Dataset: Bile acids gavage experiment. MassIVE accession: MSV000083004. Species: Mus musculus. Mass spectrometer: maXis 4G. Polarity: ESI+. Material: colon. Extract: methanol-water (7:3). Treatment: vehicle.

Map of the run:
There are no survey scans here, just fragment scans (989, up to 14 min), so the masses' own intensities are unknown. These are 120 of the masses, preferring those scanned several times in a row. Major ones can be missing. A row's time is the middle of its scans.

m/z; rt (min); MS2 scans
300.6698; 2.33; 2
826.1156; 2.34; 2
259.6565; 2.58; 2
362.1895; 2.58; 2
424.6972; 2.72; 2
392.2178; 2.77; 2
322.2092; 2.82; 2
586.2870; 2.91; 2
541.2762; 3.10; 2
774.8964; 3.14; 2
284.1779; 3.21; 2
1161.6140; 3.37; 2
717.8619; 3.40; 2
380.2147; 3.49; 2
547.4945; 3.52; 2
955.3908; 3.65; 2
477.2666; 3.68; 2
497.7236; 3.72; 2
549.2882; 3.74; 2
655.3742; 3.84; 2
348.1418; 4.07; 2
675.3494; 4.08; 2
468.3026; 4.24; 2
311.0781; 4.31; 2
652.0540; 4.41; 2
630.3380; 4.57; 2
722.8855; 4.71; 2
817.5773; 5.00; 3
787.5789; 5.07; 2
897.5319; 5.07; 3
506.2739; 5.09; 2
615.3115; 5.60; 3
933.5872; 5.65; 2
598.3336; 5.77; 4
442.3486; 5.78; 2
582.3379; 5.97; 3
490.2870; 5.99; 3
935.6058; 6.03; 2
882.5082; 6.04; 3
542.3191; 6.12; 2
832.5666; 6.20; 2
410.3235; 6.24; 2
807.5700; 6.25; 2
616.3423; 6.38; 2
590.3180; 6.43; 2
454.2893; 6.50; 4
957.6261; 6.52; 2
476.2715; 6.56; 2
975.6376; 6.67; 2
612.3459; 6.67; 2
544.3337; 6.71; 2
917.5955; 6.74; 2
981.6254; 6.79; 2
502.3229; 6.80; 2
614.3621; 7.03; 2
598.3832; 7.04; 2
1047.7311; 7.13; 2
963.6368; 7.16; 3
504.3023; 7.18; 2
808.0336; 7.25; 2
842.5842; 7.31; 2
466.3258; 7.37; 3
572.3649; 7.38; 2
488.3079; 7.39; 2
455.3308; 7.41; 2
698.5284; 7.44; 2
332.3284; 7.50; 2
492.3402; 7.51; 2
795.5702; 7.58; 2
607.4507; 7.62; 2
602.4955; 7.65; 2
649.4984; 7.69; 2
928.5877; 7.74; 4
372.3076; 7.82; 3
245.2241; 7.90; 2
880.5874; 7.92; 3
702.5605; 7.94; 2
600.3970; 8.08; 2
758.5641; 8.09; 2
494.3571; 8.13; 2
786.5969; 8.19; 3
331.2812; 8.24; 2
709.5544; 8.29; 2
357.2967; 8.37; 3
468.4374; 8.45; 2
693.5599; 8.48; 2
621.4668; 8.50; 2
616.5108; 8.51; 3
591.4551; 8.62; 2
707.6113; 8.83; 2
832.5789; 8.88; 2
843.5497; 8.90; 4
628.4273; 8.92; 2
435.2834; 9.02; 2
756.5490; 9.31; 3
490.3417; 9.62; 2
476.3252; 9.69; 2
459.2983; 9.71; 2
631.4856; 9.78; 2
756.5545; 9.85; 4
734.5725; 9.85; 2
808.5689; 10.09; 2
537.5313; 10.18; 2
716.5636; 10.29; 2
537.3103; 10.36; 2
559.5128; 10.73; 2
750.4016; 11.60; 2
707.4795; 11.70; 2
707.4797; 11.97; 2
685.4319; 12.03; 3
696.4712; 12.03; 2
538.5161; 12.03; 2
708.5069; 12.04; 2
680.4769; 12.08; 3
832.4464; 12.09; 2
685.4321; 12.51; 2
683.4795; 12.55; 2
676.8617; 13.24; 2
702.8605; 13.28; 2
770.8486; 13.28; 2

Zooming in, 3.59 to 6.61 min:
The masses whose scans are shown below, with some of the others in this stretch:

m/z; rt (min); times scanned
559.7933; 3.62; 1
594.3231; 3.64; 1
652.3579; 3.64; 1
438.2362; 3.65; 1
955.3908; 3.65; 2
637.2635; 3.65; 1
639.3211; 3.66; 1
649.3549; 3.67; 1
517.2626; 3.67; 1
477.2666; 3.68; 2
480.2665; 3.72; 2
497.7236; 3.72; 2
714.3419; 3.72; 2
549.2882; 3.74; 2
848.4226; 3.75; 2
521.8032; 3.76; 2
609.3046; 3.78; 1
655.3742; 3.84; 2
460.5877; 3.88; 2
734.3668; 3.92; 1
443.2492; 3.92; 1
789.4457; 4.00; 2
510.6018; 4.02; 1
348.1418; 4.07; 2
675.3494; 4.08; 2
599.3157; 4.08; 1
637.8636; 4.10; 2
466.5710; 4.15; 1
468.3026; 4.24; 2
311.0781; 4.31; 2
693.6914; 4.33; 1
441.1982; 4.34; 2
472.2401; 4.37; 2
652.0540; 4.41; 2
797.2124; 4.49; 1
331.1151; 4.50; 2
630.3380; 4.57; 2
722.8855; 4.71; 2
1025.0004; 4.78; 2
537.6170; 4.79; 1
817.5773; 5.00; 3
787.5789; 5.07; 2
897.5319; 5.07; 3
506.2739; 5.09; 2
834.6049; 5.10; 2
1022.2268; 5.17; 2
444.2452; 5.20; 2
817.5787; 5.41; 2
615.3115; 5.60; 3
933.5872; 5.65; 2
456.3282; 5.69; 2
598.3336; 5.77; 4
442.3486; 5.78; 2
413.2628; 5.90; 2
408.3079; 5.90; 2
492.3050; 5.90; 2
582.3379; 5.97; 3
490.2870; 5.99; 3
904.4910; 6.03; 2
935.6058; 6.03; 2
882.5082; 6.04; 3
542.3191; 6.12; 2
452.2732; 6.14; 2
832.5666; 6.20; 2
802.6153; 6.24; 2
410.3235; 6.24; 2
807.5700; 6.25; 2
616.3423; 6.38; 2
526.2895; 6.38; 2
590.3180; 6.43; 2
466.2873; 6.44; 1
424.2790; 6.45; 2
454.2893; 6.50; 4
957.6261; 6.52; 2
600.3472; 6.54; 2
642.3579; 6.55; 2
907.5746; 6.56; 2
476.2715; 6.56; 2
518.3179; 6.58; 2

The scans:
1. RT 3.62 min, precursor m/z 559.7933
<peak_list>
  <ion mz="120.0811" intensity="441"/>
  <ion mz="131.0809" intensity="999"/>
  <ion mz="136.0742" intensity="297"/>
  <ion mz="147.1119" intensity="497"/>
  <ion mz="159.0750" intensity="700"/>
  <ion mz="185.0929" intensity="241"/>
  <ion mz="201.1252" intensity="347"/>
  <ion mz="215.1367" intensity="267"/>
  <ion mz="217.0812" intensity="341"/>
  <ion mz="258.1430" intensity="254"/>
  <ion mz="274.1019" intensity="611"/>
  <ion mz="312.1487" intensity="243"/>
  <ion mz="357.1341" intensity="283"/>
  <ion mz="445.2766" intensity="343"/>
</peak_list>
By mass alone: 131.0809 C5H11N2O2+, 120.0811 C8H10N+. Often a marker: 120.0811 (phenylalanine immonium); isomers are possible.

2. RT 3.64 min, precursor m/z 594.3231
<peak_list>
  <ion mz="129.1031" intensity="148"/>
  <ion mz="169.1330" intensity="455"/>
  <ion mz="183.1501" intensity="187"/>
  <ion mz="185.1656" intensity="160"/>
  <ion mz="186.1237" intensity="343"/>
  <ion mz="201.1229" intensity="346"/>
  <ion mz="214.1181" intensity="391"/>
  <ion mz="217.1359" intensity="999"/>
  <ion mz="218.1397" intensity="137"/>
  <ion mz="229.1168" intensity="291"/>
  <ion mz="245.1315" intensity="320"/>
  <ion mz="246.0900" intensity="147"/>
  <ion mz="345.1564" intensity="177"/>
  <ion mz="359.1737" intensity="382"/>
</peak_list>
By mass alone: 129.1031 C6H13N2O+.

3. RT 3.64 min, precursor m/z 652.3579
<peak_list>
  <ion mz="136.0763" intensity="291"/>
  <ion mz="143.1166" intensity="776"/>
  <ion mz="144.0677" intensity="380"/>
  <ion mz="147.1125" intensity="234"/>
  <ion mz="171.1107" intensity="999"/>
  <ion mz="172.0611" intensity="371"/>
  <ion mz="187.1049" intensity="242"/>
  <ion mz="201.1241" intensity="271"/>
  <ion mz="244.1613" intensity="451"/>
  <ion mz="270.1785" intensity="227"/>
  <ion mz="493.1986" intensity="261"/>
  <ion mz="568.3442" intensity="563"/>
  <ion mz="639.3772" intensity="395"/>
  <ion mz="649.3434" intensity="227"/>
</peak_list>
By mass alone: 147.1125 C6H15N2O2+, 136.0763 C8H10NO+. Often a marker: 136.0763 (tyrosine immonium); isomers are possible.

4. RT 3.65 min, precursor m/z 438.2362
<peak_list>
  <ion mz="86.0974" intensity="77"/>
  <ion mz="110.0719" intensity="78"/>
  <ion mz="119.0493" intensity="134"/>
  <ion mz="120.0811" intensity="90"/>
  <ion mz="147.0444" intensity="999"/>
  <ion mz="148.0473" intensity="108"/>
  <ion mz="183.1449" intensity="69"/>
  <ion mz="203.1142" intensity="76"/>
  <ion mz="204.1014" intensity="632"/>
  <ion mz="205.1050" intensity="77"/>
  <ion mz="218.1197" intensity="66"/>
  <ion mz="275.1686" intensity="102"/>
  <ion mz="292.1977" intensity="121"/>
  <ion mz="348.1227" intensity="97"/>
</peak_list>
Likely Dicoumaroyl Spermidine, O=C(C=Cc1ccc(O)cc1)NCCCCNCCCNC(=O)C=Cc1ccc(O)cc1 (C25H31N3O4, [M+H]+).
Assigned peaks: 204.1014: C12H14NO2+ from *CCCNC(=O)C=Cc1ccc(O)cc1; 147.0444: C9H7O2+ coumaroyl acylium; 120.0811: C8H10N+; 119.0493: C8H7O+ from *C=Cc1ccc(O)cc1; 110.0719: C5H8N3+; 86.0974: C5H12N+
Chance of each structure for C25H31N3O4 [M+H]+: Dicoumaroyl Spermidine, O=C(C=Cc1ccc(O)cc1)NCCCCNCCCNC(=O)C=Cc1ccc(O)cc1 (0.73); O=C1CC(c2ccc(O)cc2)NCCCN(C(=O)C=Cc2ccc(O)cc2)CCCCN1 (0.07); something else (0.20)

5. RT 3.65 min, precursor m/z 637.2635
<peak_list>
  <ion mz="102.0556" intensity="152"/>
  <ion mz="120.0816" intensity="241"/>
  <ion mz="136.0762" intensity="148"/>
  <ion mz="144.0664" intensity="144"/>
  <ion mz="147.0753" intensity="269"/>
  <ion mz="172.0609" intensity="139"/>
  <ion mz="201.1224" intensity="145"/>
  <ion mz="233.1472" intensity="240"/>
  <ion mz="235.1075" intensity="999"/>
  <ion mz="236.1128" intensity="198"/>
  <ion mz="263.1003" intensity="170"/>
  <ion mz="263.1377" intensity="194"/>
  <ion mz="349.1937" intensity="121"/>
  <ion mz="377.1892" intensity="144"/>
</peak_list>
By mass alone: 144.0664 C6H10NO3+, 136.0762 C8H10NO+, 120.0816 C8H10N+, 102.0556 C4H8NO2+. Often a marker: 120.0816 (phenylalanine immonium); isomers are possible.

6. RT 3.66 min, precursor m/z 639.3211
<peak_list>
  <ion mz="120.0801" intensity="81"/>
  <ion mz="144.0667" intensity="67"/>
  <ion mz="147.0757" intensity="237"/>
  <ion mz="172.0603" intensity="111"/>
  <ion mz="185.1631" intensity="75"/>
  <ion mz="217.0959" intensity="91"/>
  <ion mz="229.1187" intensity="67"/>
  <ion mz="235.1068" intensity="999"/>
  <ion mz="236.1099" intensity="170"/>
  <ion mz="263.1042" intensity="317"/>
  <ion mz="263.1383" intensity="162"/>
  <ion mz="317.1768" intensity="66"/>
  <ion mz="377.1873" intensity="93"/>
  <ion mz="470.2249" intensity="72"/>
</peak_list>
Ion formula probably C30H47N4O11+. A better scan would help confirm this.
Assigned peaks: 377.1873: C11H29N4O10+; 317.1768: C20H21N4+; 263.1383: C14H19N2O3+; 263.1042: C13H15N2O4+; 235.1068: C12H15N2O3+; 229.1187: C10H17N2O4+; 172.0603: C7H10NO4+; 147.0757: C5H11N2O3+; 120.0801: C8H10N+
Chance of each structure for C30H46N4O11 [M+H]+: CC(C)CC(NC(=O)C(NCC(=O)C(O)C(O)C(O)CO)C(C)O)C(=O)NC(Cc1ccccc1)C(=O)N1CCCC1C(=O)O (in silico) (0.05); CCC(C)C(NC(=O)C(NCC(=O)C(O)C(O)C(O)CO)C(C)O)C(=O)NC(Cc1ccccc1)C(=O)N1CCCC1C(=O)O (in silico) (0.05); something else (0.90)

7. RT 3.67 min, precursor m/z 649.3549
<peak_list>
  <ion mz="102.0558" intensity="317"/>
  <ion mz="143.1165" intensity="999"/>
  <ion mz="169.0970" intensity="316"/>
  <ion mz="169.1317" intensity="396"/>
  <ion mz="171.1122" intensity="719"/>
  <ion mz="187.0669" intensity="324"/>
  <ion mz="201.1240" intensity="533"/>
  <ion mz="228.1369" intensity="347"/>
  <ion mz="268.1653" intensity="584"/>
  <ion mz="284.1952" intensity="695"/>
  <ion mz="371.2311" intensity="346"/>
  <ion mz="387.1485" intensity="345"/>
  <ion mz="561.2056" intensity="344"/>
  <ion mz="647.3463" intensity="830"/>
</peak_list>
By mass alone: 102.0558 C4H8NO2+.

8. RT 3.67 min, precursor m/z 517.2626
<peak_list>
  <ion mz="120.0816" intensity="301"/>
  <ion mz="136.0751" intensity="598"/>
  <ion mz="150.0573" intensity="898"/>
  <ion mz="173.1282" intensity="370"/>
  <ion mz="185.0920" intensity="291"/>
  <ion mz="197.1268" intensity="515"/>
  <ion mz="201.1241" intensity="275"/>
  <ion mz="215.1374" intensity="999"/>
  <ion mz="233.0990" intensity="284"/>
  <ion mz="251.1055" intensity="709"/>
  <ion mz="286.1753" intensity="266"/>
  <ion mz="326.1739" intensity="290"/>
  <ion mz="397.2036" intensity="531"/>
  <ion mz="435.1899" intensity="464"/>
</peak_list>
Ion formula probably C26H37N4O7+. Another ion of the same compound would help confirm this.
Assigned peaks: 397.2036: C25H25N4O+; 286.1753: C13H24N3O4+; 201.1241: C9H17N2O3+; 185.0920: C8H13N2O3+; 173.1282: C8H17N2O2+; 136.0751: C8H10NO+; 120.0816: C8H10N+

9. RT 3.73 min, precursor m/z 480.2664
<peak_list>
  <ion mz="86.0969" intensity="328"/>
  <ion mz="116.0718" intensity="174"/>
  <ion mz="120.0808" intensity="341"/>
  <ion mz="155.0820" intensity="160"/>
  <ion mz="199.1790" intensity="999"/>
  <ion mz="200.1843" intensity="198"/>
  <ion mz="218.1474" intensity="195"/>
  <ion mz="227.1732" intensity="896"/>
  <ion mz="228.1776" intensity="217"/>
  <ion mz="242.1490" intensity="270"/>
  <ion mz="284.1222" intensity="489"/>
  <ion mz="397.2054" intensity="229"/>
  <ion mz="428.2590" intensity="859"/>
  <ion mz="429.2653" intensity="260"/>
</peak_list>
By mass alone: 120.0808 C8H10N+, 86.0969 C5H12N+. Often a marker: 120.0808 (phenylalanine immonium), 86.0969 (leucine or isoleucine immonium); isomers are possible.

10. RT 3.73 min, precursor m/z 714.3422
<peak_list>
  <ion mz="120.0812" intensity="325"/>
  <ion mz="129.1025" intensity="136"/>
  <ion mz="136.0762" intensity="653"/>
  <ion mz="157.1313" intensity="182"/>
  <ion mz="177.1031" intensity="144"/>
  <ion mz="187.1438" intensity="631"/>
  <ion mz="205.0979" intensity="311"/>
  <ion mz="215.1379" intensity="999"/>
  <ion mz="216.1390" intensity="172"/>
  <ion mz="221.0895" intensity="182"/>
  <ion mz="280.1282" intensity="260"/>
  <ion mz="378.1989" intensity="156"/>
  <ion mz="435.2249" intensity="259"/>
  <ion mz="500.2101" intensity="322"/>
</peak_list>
Ion C34H48N7O10+, likely [M+H]+ of C34H47N7O10; structure open.
Assigned peaks: 500.2101: C19H30N7O9+; 378.1989: C14H28N5O7+; 205.0979: C11H13N2O2+; 187.1438: C9H19N2O2+; 177.1031: C10H13N2O+; 136.0762: C8H10NO+; 129.1025: C6H13N2O+; 120.0812: C8H10N+

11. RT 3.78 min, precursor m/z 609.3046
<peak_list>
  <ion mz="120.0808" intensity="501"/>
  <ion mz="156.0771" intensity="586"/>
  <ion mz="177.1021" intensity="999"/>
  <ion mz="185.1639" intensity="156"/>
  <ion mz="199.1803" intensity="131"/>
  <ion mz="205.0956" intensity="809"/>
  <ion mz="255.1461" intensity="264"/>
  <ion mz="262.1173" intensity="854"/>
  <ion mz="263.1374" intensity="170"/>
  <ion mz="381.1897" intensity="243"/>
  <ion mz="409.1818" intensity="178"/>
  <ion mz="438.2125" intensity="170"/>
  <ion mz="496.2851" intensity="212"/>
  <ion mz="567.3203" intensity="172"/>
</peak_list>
By mass alone: 120.0808 C8H10N+. Often a marker: 120.0808 (phenylalanine immonium); isomers are possible.

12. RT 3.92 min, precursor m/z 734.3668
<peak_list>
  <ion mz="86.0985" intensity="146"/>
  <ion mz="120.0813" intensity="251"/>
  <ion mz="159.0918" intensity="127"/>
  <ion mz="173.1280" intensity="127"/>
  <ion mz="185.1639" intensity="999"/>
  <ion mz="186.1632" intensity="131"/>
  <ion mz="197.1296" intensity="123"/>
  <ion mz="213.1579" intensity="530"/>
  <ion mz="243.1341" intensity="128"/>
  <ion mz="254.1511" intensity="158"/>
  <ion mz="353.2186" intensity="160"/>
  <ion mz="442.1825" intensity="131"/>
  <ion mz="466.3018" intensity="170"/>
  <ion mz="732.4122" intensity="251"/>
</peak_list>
By mass alone: 159.0918 C10H11N2+, 120.0813 C8H10N+. Often a marker: 120.0813 (phenylalanine immonium); isomers are possible.

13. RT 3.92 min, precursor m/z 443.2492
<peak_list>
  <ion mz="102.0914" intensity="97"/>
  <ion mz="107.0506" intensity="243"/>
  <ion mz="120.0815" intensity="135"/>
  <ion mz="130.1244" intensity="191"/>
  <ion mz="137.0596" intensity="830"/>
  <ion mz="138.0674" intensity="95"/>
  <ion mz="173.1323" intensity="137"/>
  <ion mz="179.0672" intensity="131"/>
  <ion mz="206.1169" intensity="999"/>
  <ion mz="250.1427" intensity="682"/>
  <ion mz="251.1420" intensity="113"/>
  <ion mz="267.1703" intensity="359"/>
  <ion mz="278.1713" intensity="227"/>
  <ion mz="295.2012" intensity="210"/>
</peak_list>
By mass alone: 173.1323 C13H17+, 120.0815 C8H10N+, 102.0914 C5H12NO+.

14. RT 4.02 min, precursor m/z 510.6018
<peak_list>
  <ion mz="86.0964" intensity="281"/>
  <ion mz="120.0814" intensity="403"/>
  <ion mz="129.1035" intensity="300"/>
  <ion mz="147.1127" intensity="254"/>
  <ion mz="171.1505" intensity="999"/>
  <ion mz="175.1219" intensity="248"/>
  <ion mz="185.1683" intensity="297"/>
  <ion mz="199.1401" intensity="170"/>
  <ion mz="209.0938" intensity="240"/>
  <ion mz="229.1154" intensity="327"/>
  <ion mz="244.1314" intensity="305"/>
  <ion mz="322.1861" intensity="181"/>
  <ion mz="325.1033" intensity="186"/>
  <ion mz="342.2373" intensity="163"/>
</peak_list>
By mass alone: 147.1127 C6H15N2O2+, 120.0814 C8H10N+, 86.0964 C5H12N+. Often a marker: 120.0814 (phenylalanine immonium), 86.0964 (leucine or isoleucine immonium); isomers are possible.

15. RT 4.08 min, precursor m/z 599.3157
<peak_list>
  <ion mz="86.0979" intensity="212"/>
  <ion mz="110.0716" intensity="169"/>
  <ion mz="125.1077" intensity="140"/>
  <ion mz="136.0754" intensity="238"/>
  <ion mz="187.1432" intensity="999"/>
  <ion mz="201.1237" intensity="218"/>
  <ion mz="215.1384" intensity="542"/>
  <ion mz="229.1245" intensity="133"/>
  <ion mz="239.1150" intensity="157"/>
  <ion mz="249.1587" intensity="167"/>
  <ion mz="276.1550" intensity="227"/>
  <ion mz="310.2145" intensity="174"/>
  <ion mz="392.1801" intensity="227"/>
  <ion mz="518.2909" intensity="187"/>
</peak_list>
By mass alone: 125.1077 C7H13N2+.

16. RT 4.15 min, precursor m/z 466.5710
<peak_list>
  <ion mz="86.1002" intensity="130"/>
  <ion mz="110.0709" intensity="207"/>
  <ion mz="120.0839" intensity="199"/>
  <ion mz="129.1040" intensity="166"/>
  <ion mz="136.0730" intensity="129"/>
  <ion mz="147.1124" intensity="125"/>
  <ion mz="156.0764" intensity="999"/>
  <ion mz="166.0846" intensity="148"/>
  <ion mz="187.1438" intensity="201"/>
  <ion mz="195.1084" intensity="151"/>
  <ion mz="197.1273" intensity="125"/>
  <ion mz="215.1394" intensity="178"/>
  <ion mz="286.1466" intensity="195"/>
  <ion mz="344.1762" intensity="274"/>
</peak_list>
By mass alone: 156.0764 C6H10N3O2+, 147.1124 C6H15N2O2+, 110.0709 C5H8N3+. Often a marker: 110.0709 (histidine immonium); isomers are possible.

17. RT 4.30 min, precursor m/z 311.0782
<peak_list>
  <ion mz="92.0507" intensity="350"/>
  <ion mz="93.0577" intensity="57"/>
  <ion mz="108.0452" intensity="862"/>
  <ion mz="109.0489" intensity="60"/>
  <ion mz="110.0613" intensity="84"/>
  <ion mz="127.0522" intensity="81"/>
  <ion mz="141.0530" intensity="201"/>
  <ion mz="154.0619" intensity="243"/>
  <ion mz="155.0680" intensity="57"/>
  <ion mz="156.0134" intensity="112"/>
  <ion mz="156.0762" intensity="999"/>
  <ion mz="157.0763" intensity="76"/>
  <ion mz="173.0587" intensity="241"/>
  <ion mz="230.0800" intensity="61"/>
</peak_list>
Level 2: Sulfadimethoxine | C12H14N4O4S | [M+H]+ | Nc1ccc(S(=O)(=O)Nc2cc(OC)nc(OC)n2)cc1 Could also be Sulfadoxine (COc1ncnc(NS(=O)(=O)c2ccc(N)cc2)c1OC).
Assigned peaks: 173.0587: C9H7N3O+•; 156.0762: C6H10N3O2+ (C6H5NO2S lost); 154.0619: C6H8N3O2+ (C6H7NO2S lost); 141.0530: C5H7N3O2+•; 108.0452: C6H6NO+

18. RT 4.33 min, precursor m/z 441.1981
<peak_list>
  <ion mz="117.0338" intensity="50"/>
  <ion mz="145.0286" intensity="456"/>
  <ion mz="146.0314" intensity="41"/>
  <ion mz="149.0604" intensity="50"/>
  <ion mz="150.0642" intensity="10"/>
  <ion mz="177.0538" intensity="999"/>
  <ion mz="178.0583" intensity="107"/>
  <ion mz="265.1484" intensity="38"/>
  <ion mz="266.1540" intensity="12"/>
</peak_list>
[M+H]+ of C24H28N2O6. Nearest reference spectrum Diferuloyl putrescine, COc1cc(C=CC(=O)NCCCCNC(=O)C=Cc2ccc(O)c(OC)c2)ccc1O; the fit is partial, so an isomer is as likely. Compound class: Benzenoids / Phenols.
Assigned peaks: 177.0538: C10H9O3+; 149.0604: C9H9O2+; 145.0286: C9H5O2+; 117.0338: C8H5O+

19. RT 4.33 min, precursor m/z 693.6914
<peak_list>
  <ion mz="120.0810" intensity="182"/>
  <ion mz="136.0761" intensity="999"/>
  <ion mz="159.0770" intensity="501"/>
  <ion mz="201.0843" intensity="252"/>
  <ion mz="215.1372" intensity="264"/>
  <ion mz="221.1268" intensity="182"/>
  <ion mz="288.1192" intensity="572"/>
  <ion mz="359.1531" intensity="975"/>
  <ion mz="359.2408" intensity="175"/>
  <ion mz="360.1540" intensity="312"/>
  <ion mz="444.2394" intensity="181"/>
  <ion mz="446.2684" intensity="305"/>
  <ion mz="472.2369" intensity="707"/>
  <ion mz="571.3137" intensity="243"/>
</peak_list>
By mass alone: 136.0761 C8H10NO+, 120.0810 C8H10N+. Often a marker: 136.0761 (tyrosine immonium), 120.0810 (phenylalanine immonium); isomers are possible.

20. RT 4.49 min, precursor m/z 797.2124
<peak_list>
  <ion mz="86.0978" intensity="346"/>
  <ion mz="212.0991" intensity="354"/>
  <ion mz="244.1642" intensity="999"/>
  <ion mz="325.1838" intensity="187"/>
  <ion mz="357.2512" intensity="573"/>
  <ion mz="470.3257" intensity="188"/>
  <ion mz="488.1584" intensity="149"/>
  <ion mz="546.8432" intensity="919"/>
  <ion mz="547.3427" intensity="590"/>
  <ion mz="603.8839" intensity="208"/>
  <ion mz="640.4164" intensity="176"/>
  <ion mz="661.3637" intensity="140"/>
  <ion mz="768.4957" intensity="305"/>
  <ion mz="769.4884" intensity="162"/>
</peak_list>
Unknown.

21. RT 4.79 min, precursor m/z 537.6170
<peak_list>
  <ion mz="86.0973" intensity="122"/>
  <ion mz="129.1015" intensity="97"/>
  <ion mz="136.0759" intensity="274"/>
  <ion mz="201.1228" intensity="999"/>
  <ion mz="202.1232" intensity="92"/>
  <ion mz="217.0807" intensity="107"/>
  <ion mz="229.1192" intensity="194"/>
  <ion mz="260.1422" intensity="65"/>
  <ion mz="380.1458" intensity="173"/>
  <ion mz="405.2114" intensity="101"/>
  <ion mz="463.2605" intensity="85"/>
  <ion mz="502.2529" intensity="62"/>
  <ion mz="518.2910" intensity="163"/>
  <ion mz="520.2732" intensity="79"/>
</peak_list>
By mass alone: 136.0759 C8H10NO+, 86.0973 C5H12N+. Often a marker: 136.0759 (tyrosine immonium); isomers are possible.

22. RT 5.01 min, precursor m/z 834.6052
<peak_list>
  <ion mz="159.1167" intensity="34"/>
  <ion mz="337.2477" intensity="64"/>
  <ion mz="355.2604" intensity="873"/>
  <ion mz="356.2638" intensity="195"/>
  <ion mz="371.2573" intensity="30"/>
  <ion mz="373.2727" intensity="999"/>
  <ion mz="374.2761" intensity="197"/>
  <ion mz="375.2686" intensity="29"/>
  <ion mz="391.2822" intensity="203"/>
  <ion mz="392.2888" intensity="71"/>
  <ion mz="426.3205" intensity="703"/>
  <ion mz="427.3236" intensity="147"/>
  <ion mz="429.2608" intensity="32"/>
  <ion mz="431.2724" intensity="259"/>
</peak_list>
Ion formula C48H84NO10+; adduct and structure open. Likely class: Steroids and steroid derivatives.
Assigned peaks: 431.2724: C33H35+; 426.3205: C24H44NO5+; 373.2727: C24H37O3+

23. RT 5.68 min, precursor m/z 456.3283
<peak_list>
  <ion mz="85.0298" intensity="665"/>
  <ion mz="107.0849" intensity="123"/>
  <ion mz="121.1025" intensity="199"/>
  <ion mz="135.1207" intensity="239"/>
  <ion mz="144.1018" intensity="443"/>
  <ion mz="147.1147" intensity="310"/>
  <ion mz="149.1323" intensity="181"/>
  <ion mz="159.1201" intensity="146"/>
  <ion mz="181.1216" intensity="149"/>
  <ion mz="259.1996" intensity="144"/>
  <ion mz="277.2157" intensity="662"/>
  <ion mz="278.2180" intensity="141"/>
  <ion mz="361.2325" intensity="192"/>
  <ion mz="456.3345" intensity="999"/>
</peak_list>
CAR 18:2;O2, C25H45NO6, [M+H]+; acylcarnitine by its class-specific fragments. The places of the oxygens and of any double bond are not determined.
Assigned peaks: 456.3345: C25H46NO6+ (precursor); 277.2157: C18H29O2+ (C7H17NO4 lost); 181.1216: C11H17O2+; 149.1323: C11H17+; 144.1018: C7H14NO2+; 107.0849: C8H11+

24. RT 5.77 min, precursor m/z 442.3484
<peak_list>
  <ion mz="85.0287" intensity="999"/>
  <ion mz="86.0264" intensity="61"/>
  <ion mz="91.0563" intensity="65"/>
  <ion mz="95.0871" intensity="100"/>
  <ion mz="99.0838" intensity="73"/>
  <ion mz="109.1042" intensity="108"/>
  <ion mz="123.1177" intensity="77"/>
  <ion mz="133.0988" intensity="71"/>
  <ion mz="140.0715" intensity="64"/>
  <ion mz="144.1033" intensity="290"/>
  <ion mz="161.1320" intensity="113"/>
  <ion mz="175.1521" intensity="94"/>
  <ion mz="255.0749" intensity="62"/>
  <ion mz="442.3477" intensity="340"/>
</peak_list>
Lipid: CAR 18:1;O (C25H47NO5, [M+H]+). Only the carbons, unsaturation and extra oxygens of the chain are known.
Assigned peaks: 442.3477: C25H48NO5+ (precursor); 161.1320: C12H17+; 140.0715: C7H10NO2+; 123.1177: C9H15+; 85.0287: C4H5O2+

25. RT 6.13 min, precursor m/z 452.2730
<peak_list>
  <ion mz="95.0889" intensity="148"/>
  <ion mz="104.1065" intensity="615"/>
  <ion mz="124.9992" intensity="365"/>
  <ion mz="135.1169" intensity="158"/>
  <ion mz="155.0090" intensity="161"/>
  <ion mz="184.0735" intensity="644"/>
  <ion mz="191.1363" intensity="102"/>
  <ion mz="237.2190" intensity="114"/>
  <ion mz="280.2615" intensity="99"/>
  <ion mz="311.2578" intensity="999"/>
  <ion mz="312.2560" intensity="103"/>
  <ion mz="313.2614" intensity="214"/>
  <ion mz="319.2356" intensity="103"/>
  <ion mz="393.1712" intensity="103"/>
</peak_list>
Ion formula C21H43NO7P+; adduct and structure open.
Assigned peaks: 311.2578: C19H35O3+ (C2H8NO4P lost); 184.0735: C5H15NO4P+; 135.1169: C10H15+; 124.9992: C2H6O4P+; 104.1065: C5H14NO+

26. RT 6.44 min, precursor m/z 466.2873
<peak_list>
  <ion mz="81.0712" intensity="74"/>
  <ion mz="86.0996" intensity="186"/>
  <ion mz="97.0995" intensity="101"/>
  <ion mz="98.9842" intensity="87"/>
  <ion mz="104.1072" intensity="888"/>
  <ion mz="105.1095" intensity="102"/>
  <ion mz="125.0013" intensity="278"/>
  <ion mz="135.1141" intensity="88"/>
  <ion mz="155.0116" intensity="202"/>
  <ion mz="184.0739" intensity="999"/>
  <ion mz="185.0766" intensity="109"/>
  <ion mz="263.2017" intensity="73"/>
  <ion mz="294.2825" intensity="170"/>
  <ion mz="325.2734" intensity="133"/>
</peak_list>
Ion formula C22H45NO7P+; adduct and structure open. Likely class: Glycerophospholipids. A better scan would help confirm this.
Assigned peaks: 325.2734: C20H37O3+ (C2H8NO4P lost); 184.0739: C5H15NO4P+; 104.1072: C5H14NO+; 98.9842: H4O4P+

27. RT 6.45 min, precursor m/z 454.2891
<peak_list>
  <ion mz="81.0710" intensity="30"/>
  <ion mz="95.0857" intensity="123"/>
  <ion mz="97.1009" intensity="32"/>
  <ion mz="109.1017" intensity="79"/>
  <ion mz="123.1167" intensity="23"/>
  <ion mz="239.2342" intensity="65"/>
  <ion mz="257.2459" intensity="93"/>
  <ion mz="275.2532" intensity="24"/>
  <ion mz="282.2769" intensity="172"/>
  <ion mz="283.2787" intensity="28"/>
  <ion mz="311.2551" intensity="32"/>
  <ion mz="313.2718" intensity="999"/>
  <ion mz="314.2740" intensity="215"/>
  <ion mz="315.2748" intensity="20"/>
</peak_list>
Fragments are those of a lysophosphatidylethanolamine. Mass fits LPE 16:0, C21H44NO7P, as [M+H]+.
Assigned peaks: 109.1017: C8H13+; 95.0857: C7H11+

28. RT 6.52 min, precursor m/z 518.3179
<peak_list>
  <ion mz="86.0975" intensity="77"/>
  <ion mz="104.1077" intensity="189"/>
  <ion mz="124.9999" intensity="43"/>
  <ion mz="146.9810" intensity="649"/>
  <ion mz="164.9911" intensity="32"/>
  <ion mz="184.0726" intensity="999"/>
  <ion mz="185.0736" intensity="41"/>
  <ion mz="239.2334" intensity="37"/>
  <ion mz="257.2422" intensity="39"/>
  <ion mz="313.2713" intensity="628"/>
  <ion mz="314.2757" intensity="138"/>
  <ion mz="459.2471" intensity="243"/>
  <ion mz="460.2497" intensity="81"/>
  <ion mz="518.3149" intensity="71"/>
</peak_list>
Ion formula C24H50NNaO7P+; adduct and structure open.
Assigned peaks: 459.2471: C21H41NaO7P+ (C3H9N lost); 146.9810: C2H5NaO4P+; 104.1077: C5H14NO+

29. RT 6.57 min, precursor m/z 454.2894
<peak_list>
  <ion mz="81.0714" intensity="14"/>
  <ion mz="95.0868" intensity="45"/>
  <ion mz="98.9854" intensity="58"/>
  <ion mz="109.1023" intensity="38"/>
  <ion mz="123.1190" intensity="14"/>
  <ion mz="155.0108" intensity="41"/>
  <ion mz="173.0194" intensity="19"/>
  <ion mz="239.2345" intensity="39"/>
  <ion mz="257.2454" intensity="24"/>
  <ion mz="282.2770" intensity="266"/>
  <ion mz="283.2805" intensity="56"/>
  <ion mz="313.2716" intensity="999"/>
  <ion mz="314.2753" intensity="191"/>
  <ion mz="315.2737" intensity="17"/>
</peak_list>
Level 3: LPE 16:0 | C21H44NO7P | [M+H]+.
Assigned peaks: 155.0108: C3H8O5P+

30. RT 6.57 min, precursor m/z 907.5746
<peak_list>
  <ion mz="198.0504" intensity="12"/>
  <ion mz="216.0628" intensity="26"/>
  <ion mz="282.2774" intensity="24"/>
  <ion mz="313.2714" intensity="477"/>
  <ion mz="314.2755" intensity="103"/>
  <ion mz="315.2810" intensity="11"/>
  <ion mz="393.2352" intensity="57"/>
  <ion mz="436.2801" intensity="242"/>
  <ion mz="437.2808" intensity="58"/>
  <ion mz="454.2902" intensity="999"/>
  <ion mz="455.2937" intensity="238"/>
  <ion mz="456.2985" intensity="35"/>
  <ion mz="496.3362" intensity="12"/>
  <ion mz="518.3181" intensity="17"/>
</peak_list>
Appears at about the same time as scan 27, and together they fit one molecule, C21H44NO7P, as [M+H]+ there and [2M+H]+ here. That would make the ion C42H89N2O14P2+.
Assigned peaks: 436.2801: C21H43NO6P+

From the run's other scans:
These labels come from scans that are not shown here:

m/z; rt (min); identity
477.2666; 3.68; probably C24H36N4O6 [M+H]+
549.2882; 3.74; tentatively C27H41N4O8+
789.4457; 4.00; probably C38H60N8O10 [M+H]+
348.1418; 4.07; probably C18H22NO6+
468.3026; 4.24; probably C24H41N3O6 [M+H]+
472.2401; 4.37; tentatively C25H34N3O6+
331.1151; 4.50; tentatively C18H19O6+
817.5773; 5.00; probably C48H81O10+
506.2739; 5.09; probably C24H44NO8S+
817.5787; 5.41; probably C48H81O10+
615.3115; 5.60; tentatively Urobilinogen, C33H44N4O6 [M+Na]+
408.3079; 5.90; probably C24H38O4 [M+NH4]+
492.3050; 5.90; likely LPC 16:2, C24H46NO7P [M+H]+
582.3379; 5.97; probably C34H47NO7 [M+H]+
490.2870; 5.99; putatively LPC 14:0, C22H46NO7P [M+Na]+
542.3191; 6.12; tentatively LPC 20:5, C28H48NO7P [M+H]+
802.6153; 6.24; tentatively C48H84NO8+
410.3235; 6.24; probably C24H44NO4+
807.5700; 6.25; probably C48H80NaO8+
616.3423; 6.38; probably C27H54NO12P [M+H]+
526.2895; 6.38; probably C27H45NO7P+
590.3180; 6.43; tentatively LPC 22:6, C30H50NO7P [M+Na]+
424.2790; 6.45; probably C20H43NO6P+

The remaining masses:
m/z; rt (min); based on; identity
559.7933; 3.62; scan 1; unknown
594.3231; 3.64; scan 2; unknown
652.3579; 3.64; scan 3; unknown
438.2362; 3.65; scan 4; likely Dicoumaroyl Spermidine, C25H31N3O4 [M+H]+
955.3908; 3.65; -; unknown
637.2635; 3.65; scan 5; unknown
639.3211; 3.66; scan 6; tentatively C30H47N4O11+
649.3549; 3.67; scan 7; unknown
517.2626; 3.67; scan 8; tentatively C26H37N4O7+
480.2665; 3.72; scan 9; unknown
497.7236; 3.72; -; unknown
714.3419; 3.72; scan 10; probably C34H47N7O10 [M+H]+
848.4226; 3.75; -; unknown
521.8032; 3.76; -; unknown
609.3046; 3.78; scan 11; unknown
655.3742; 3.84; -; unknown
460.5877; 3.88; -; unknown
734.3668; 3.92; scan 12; unknown
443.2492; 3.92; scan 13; unknown
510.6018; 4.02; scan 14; unknown
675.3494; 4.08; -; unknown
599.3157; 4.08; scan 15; unknown
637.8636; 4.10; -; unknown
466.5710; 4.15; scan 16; unknown
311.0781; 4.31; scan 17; putatively Sulfadimethoxine or an isomer, C12H14N4O4S [M+H]+, often an added standard
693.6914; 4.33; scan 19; unknown
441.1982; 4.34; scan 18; tentatively Diferuloyl putrescine or an isomer, C24H28N2O6 [M+H]+
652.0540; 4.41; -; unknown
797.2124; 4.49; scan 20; unknown
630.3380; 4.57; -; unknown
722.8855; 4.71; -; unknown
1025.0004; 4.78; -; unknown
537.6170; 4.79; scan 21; unknown
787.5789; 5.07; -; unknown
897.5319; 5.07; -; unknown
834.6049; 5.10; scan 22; C48H84NO10+
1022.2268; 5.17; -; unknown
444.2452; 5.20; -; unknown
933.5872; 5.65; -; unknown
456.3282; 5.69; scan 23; CAR 18:2;O2, C25H45NO6 [M+H]+
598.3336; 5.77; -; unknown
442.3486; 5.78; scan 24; CAR 18:1;O, C25H47NO5 [M+H]+
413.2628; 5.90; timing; probably [M+Na]+ of the molecule that gives 408.3079 (C24H38O4)
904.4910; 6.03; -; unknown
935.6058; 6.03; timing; probably [2M+H]+ of the molecule that gives 490.2870 (putatively LPC 14:0)
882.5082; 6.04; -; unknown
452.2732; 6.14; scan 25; C21H43NO7P+
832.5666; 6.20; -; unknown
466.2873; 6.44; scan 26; probably C22H45NO7P+
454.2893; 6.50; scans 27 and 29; LPE 16:0, C21H44NO7P [M+H]+
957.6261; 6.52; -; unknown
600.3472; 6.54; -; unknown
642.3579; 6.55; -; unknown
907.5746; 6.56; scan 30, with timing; probably [2M+H]+ of the molecule that gives 454.2893 (LPE 16:0)
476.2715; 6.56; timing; probably [M+Na]+ of the molecule that gives 454.2893 (LPE 16:0)
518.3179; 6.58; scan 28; C24H50NNaO7P+

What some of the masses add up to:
- At 5.90 min, 2 masses probably come from one molecule, C24H38O4: 408.3079 [M+NH4]+ and 413.2628 [M+Na]+.
- At 5.99 min, 2 masses probably come from one molecule, putatively LPC 14:0 (C22H46NO7P): 490.2870 [M+Na]+ and 935.6058 [2M+H]+.
- At 6.50 min, 3 masses probably come from one molecule, LPE 16:0 (C21H44NO7P): 454.2893 [M+H]+, 476.2715 [M+Na]+ and 907.5746 [2M+H]+.